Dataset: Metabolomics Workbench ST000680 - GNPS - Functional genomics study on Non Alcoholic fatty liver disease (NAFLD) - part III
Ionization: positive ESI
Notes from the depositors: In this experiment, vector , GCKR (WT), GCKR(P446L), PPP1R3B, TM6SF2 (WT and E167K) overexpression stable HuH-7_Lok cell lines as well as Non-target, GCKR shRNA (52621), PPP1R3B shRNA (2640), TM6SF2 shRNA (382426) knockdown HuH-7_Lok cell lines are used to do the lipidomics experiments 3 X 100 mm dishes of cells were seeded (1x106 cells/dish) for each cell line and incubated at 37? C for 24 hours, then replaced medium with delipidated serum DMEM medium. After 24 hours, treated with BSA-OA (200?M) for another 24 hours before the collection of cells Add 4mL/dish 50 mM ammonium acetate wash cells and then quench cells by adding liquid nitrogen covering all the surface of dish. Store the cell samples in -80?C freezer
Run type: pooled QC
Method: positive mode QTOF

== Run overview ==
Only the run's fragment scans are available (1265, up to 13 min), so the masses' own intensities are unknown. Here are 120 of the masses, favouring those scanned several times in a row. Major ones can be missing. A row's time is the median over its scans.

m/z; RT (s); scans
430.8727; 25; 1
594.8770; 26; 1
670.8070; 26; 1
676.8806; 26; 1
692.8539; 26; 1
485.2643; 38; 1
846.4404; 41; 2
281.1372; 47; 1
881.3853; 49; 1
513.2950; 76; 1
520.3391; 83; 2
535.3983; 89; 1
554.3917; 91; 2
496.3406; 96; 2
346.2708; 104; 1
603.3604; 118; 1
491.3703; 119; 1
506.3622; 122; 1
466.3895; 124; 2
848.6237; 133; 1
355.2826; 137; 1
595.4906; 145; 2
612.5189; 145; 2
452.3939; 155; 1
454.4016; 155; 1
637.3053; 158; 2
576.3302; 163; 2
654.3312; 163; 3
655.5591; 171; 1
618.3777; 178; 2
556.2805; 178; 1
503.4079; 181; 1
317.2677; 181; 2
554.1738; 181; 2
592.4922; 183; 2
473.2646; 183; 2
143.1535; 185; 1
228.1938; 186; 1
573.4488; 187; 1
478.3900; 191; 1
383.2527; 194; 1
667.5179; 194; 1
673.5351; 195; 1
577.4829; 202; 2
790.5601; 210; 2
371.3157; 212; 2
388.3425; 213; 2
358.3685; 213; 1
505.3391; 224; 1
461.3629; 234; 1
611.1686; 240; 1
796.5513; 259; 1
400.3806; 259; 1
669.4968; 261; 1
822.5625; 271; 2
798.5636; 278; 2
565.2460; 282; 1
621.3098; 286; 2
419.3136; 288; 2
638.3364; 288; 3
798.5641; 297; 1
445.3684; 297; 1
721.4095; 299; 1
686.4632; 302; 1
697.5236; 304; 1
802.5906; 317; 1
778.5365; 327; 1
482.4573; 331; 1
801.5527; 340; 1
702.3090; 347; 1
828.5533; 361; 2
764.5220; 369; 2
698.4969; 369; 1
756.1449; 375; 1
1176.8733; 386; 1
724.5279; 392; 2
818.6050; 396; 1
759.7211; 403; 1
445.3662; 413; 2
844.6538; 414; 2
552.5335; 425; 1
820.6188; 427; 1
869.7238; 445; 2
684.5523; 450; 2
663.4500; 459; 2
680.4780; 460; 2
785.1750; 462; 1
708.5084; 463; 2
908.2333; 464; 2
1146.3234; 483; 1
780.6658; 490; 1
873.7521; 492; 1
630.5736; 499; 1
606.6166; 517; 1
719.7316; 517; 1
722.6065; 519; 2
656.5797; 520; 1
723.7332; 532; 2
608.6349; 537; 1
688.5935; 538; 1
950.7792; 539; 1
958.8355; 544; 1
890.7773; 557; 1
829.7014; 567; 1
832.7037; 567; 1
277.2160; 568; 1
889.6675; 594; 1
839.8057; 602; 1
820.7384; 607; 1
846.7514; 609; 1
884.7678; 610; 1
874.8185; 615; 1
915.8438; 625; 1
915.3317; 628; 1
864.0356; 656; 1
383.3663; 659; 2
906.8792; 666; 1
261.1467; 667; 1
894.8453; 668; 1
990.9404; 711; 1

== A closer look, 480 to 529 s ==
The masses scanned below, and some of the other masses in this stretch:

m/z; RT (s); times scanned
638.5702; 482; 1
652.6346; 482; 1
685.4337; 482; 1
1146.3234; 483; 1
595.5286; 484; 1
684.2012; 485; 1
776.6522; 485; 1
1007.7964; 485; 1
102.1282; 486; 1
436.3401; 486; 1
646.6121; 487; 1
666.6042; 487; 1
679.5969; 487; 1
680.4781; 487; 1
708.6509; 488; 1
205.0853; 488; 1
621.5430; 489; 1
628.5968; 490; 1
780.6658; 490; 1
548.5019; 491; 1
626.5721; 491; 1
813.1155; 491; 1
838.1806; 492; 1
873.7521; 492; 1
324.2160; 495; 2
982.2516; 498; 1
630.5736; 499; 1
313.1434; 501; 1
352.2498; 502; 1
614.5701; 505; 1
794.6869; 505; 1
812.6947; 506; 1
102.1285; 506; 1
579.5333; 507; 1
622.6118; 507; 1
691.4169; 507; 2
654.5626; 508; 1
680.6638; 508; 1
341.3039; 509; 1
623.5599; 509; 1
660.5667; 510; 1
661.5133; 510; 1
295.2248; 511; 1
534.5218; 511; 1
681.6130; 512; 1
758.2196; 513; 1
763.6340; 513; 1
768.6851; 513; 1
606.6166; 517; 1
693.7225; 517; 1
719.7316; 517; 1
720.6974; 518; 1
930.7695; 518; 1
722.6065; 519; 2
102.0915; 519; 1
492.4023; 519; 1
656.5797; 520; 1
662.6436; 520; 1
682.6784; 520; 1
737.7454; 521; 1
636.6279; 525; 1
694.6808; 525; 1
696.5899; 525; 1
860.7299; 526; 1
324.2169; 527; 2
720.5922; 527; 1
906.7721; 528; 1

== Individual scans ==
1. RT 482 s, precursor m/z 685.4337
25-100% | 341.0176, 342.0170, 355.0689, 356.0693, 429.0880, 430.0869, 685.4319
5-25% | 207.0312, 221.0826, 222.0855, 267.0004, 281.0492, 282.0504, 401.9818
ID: Reads as siloxane background ion.

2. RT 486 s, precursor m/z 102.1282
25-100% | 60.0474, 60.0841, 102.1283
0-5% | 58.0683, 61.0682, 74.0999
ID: Tentative composition C6H16N+.

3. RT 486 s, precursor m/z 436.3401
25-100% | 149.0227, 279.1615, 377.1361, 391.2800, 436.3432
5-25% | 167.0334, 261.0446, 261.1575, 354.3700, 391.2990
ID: C26H46NO4+; most likely C26H42O4 as [M+NH4]+. No structure assigned.

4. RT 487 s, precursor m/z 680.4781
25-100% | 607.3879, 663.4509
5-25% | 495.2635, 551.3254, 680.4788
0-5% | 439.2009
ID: Likely Tris(2,4-di-tert-butylphenyl)phosphate, CC(C)(C)c1ccc(OP(=O)(Oc2ccc(C(C)(C)C)cc2C(C)(C)C)Oc2ccc(C(C)(C)C)cc2C(C)(C)C)c(C(C)(C)C)c1 (C42H63O4P, [M+NH4]+). Likely class: Organic phosphoric acids and derivatives.
Peak formulas, by exact mass: 495.2635 C30H40O4P+ (C12H27N lost) | 551.3254 C34H48O4P+ (C8H19N lost) | 607.3879 C38H56O4P+ (C4H11N lost) | 663.4509 C42H64O4P+ (NH3 lost) | 680.4788 precursor
Candidates for C42H63O4P [M+NH4]+, with the chance of each: Tris(2,4-di-tert-butylphenyl)phosphate, CC(C)(C)c1ccc(OP(=O)(Oc2ccc(C(C)(C)C)cc2C(C)(C)C)Oc2ccc(C(C)(C)C)cc2C(C)(C)C)c(C(C)(C)C)c1, p=73% | tris(3,5-ditert-butylphenyl) phosphate, CC(C)(C)c1cc(OP(=O)(Oc2cc(C(C)(C)C)cc(C(C)(C)C)c2)Oc2cc(C(C)(C)C)cc(C(C)(C)C)c2)cc(C(C)(C)C)c1, p=4% | not listed, p=23%

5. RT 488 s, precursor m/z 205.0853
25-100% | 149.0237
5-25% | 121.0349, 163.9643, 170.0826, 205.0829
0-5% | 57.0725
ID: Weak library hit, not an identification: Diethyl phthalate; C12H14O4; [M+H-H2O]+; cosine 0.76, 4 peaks. Candidate ion formulas, none certain: C12H13O3+ 0.74. Losses from the precursor: C4H8 to 149.0237.

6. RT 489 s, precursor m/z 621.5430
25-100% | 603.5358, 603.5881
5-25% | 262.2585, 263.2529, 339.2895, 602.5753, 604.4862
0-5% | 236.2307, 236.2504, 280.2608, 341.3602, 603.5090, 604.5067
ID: Tentative composition C39H73O5+.

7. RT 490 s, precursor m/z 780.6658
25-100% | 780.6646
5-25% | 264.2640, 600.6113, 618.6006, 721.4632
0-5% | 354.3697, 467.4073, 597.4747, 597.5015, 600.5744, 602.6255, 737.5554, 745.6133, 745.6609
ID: Tentative composition C47H90NO7+. This ion alone may not settle the call.

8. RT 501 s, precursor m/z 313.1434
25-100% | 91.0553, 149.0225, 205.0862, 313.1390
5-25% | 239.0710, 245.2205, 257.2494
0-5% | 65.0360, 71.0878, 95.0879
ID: [M+H]+ of C19H20O4; probably Benzyl butyl phthalate, CCCCOC(=O)c1ccccc1C(=O)OCc1ccccc1 or a near isomer. Likely class: Benzene and substituted derivatives.
Peak formulas, by exact mass: 91.0553 C7H7+ | 149.0225 C8H5O3+ (C11H16O lost) | 205.0862 C12H13O3+ (C7H8O lost) | 239.0710 C15H11O3+ (C4H10O lost)
Candidates for C19H20O4 [M+H]+, with the chance of each: Benzyl butyl phthalate, CCCCOC(=O)c1ccccc1C(=O)OCc1ccccc1, p=45% | not listed, p=55%

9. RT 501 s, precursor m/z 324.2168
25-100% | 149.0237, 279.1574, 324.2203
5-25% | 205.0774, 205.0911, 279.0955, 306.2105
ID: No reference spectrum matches. Candidate ion formulas, none certain: C18H30NO4+ 0.55. The first would be C18H29NO4 as [M+H]+. If C18H30NO4+: fragment formulas: 279.1574 C16H23O4+, 149.0237 C8H5O3+.

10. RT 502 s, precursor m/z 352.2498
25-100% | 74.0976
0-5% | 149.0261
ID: Tentative composition C20H34NO4+. This scan alone may not settle the call.

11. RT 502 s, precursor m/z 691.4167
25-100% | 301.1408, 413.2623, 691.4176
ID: Tentative composition C40H60NaO8+. This scan alone may not settle the call.

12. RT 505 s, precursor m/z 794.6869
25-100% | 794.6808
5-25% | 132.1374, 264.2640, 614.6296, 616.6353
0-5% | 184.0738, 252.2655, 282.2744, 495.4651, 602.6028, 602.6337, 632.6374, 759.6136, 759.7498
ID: Composition C48H92NO7+; not identified further.

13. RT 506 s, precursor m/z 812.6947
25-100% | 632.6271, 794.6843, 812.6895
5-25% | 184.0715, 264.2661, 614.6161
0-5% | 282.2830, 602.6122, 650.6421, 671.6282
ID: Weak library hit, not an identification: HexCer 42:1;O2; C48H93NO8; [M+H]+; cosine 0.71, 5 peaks. No confident formula. Losses from the precursor: H2O to 794.6843.

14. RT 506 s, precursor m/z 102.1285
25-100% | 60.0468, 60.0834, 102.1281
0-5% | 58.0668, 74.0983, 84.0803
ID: Tentative composition C6H16N+.

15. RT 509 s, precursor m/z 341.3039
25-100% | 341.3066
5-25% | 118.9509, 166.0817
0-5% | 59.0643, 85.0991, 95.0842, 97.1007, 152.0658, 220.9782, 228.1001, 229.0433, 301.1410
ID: Tentative composition C21H41O3+. Possibly formed in the source.

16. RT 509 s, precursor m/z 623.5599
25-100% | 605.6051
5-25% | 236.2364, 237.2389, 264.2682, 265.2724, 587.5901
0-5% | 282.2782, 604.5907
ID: Composition C39H75O5+; not identified further. Much of the strong signal is not assigned to this ion.

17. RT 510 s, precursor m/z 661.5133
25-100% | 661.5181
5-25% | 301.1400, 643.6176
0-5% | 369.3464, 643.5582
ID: Tentative composition C39H74KO5+. This ion alone may not settle the call.

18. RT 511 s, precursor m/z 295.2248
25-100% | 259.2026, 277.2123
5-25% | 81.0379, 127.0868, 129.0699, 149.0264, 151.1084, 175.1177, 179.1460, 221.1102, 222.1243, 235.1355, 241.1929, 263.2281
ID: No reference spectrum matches. Candidate ion formulas, none certain: C16H32NaO3+ 0.10. Losses from the precursor: 3 H2O to 241.1929.

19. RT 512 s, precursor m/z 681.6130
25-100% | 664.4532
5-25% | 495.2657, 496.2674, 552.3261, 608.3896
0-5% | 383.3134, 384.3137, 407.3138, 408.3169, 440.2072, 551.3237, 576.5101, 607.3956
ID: Composition C41H81N2O5+; not identified further. This ion alone may not settle the call. Much of the strong signal is not assigned to this ion.

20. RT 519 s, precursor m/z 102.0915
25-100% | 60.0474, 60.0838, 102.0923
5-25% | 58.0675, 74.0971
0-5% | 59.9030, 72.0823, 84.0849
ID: Tentative composition C5H12NO+.

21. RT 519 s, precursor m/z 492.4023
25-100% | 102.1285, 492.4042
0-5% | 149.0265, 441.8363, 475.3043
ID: Tentative composition C30H54NO4+.

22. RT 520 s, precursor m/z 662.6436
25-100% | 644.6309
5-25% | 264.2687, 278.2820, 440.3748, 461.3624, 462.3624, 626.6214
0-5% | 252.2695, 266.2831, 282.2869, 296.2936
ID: A weak lead: Cer 43:2;O2, C43H83NO3, [M+H]+.
Peak formulas, by exact mass: 252.2695 C17H34N+ | 264.2687 C18H34N+ | 626.6214 C43H80NO+ (2 H2O lost) | 644.6309 C43H82NO2+ (H2O lost)

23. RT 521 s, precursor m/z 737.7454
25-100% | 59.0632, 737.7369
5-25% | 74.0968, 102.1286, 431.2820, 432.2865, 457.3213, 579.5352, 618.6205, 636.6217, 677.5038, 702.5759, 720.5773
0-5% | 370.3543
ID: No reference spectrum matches. No confident formula. Fragments with one fitting formula: 102.1286 C6H16N+, 74.0968 C4H12N+.

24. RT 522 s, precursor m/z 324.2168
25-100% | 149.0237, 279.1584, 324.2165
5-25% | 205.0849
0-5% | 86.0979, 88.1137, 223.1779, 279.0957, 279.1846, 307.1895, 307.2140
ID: Tentative composition C18H30NO4+. This spectrum alone may not be enough to confirm it.
Peak formulas, by exact mass: 149.0237 C8H5O3+ | 279.1584 C16H23O4+ (C2H7N lost) | 324.2165 precursor
Candidates for C18H26O4 [M+NH4]+, with the chance of each: Dipentyl phthalate, CCCCCOC(=O)c1ccccc1C(=O)OCCCCC, p=28% | not listed, p=72%

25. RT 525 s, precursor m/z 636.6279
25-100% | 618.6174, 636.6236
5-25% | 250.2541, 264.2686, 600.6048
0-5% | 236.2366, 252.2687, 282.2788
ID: A weak lead: Cer 41:1;O2, C41H81NO3, [M+H]+.
Peak formulas, by exact mass: 250.2541 C17H32N+ | 264.2686 C18H34N+ | 600.6048 C41H78NO+ (2 H2O lost) | 618.6174 C41H80NO2+ (H2O lost) | 636.6236 precursor

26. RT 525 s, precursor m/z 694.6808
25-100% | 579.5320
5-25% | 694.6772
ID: Reads as inorganic or metal-containing ion.

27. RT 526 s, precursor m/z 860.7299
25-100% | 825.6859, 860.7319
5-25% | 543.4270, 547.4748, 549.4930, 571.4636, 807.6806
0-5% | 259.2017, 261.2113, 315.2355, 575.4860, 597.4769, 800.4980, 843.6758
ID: Composition C53H98NO7+; not identified further.

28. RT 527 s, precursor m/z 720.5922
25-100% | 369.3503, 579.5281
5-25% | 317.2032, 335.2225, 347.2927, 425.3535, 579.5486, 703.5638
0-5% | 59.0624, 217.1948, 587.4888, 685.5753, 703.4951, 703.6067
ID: Tentatively CCCCCC(O)C=CC1C(=O)C=CC1CC=CCCCC(=O)OC1CCC2(C)C(=CCC3C2CCC2(C)C(C(C)CCCC(C)C)CCC32)C1 (C47H74O4, [M+NH4]+).
Peak formulas, by exact mass: 217.1948 C16H25+ | 335.2225 C20H31O4+ | 347.2927 C23H39O2+ | 369.3503 C27H45+ | 579.5486 C41H71O+ (C6H7NO3 lost) | 703.5638 C47H75O4+ (NH3 lost)
Candidates for C47H74O4 [M+NH4]+, with the chance of each: CCCCCC(O)C=CC1C(=O)C=CC1CC=CCCCC(=O)OC1CCC2(C)C(=CCC3C2CCC2(C)C(C(C)CCCC(C)C)CCC32)C1, p=57% | not listed, p=43%

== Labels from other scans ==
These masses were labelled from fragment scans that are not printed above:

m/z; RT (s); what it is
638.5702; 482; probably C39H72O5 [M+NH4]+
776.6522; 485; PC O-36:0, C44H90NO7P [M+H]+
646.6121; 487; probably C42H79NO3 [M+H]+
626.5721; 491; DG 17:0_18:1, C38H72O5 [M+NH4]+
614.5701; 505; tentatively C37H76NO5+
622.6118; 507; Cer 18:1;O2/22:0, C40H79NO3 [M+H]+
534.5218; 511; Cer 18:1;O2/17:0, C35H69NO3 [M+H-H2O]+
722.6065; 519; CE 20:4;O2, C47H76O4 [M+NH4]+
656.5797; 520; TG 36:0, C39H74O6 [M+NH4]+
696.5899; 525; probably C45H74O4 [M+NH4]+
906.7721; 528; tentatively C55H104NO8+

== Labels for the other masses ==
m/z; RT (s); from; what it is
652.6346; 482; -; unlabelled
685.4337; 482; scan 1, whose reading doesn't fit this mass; unlabelled
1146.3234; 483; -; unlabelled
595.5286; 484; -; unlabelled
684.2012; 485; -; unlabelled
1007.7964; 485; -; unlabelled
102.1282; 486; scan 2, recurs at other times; tentatively C6H16N+ (perhaps background, or a peak's tail)
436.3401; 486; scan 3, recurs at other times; probably C26H42O4 [M+NH4]+ (perhaps background, or a peak's tail)
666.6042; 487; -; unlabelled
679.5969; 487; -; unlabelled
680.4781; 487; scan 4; likely Tris(2,4-di-tert-butylphenyl)phosphate, C42H63O4P [M+NH4]+, usually a lab contaminant
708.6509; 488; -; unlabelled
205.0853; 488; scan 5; unlabelled
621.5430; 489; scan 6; tentatively C39H73O5+
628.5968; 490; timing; probably [M+H-H2O]+ of the molecule that gives 646.6121 (C42H79NO3)
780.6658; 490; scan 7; tentatively C47H90NO7+
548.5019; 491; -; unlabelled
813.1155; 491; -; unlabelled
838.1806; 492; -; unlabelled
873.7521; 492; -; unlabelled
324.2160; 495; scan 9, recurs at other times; unlabelled (perhaps background, or a peak's tail)
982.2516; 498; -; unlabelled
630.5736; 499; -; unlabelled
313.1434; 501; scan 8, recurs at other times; likely Benzyl butyl phthalate or an isomer, C19H20O4 [M+H]+, usually a lab contaminant (perhaps background, or a peak's tail)
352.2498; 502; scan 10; tentatively C20H34NO4+
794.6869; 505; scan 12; probably C48H92NO7+
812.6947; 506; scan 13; unlabelled
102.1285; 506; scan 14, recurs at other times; tentatively C6H16N+ (perhaps background, or a peak's tail)
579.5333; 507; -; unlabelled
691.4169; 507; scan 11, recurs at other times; tentatively C40H60NaO8+ (perhaps background, or a peak's tail)
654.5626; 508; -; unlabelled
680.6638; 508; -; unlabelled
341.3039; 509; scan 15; tentatively C21H41O3+
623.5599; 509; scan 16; probably C39H75O5+ (the spectrum may be mixed)
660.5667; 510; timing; probably [M+K]+ of the molecule that gives 622.6118 (Cer 18:1;O2/22:0)
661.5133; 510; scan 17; tentatively C39H74KO5+
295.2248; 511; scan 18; unlabelled
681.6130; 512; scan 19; probably C41H81N2O5+ (the spectrum may be mixed)
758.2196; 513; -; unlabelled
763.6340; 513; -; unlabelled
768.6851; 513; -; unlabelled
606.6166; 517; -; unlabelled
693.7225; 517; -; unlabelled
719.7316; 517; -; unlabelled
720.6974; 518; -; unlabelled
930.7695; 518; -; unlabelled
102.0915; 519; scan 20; tentatively C5H12NO+
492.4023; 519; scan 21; tentatively C30H54NO4+
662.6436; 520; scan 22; tentatively Cer 43:2;O2, C43H83NO3 [M+H]+
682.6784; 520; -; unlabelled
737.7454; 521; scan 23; unlabelled
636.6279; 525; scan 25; tentatively Cer 41:1;O2, C41H81NO3 [M+H]+
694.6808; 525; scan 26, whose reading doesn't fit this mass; unlabelled
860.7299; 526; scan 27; probably C53H98NO7+
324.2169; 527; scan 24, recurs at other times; tentatively C18H30NO4+ (perhaps background, or a peak's tail)
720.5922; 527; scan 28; tentatively CCCCCC(O)C=CC1C(=O)C=CC1CC=CCCCC(=O)OC1CCC2(C)C(=CCC3C2CCC2(C)C(C(C)CCCC(C)C)CCC32)C1, C47H74O4 [M+NH4]+

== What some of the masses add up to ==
- At 487 s, 2 masses probably come from one molecule, C42H79NO3: 646.6121 [M+H]+ and 628.5968 [M+H-H2O]+.
- At 507 s, 2 masses probably come from one molecule, Cer 18:1;O2/22:0 (C40H79NO3): 622.6118 [M+H]+ and 660.5667 [M+K]+.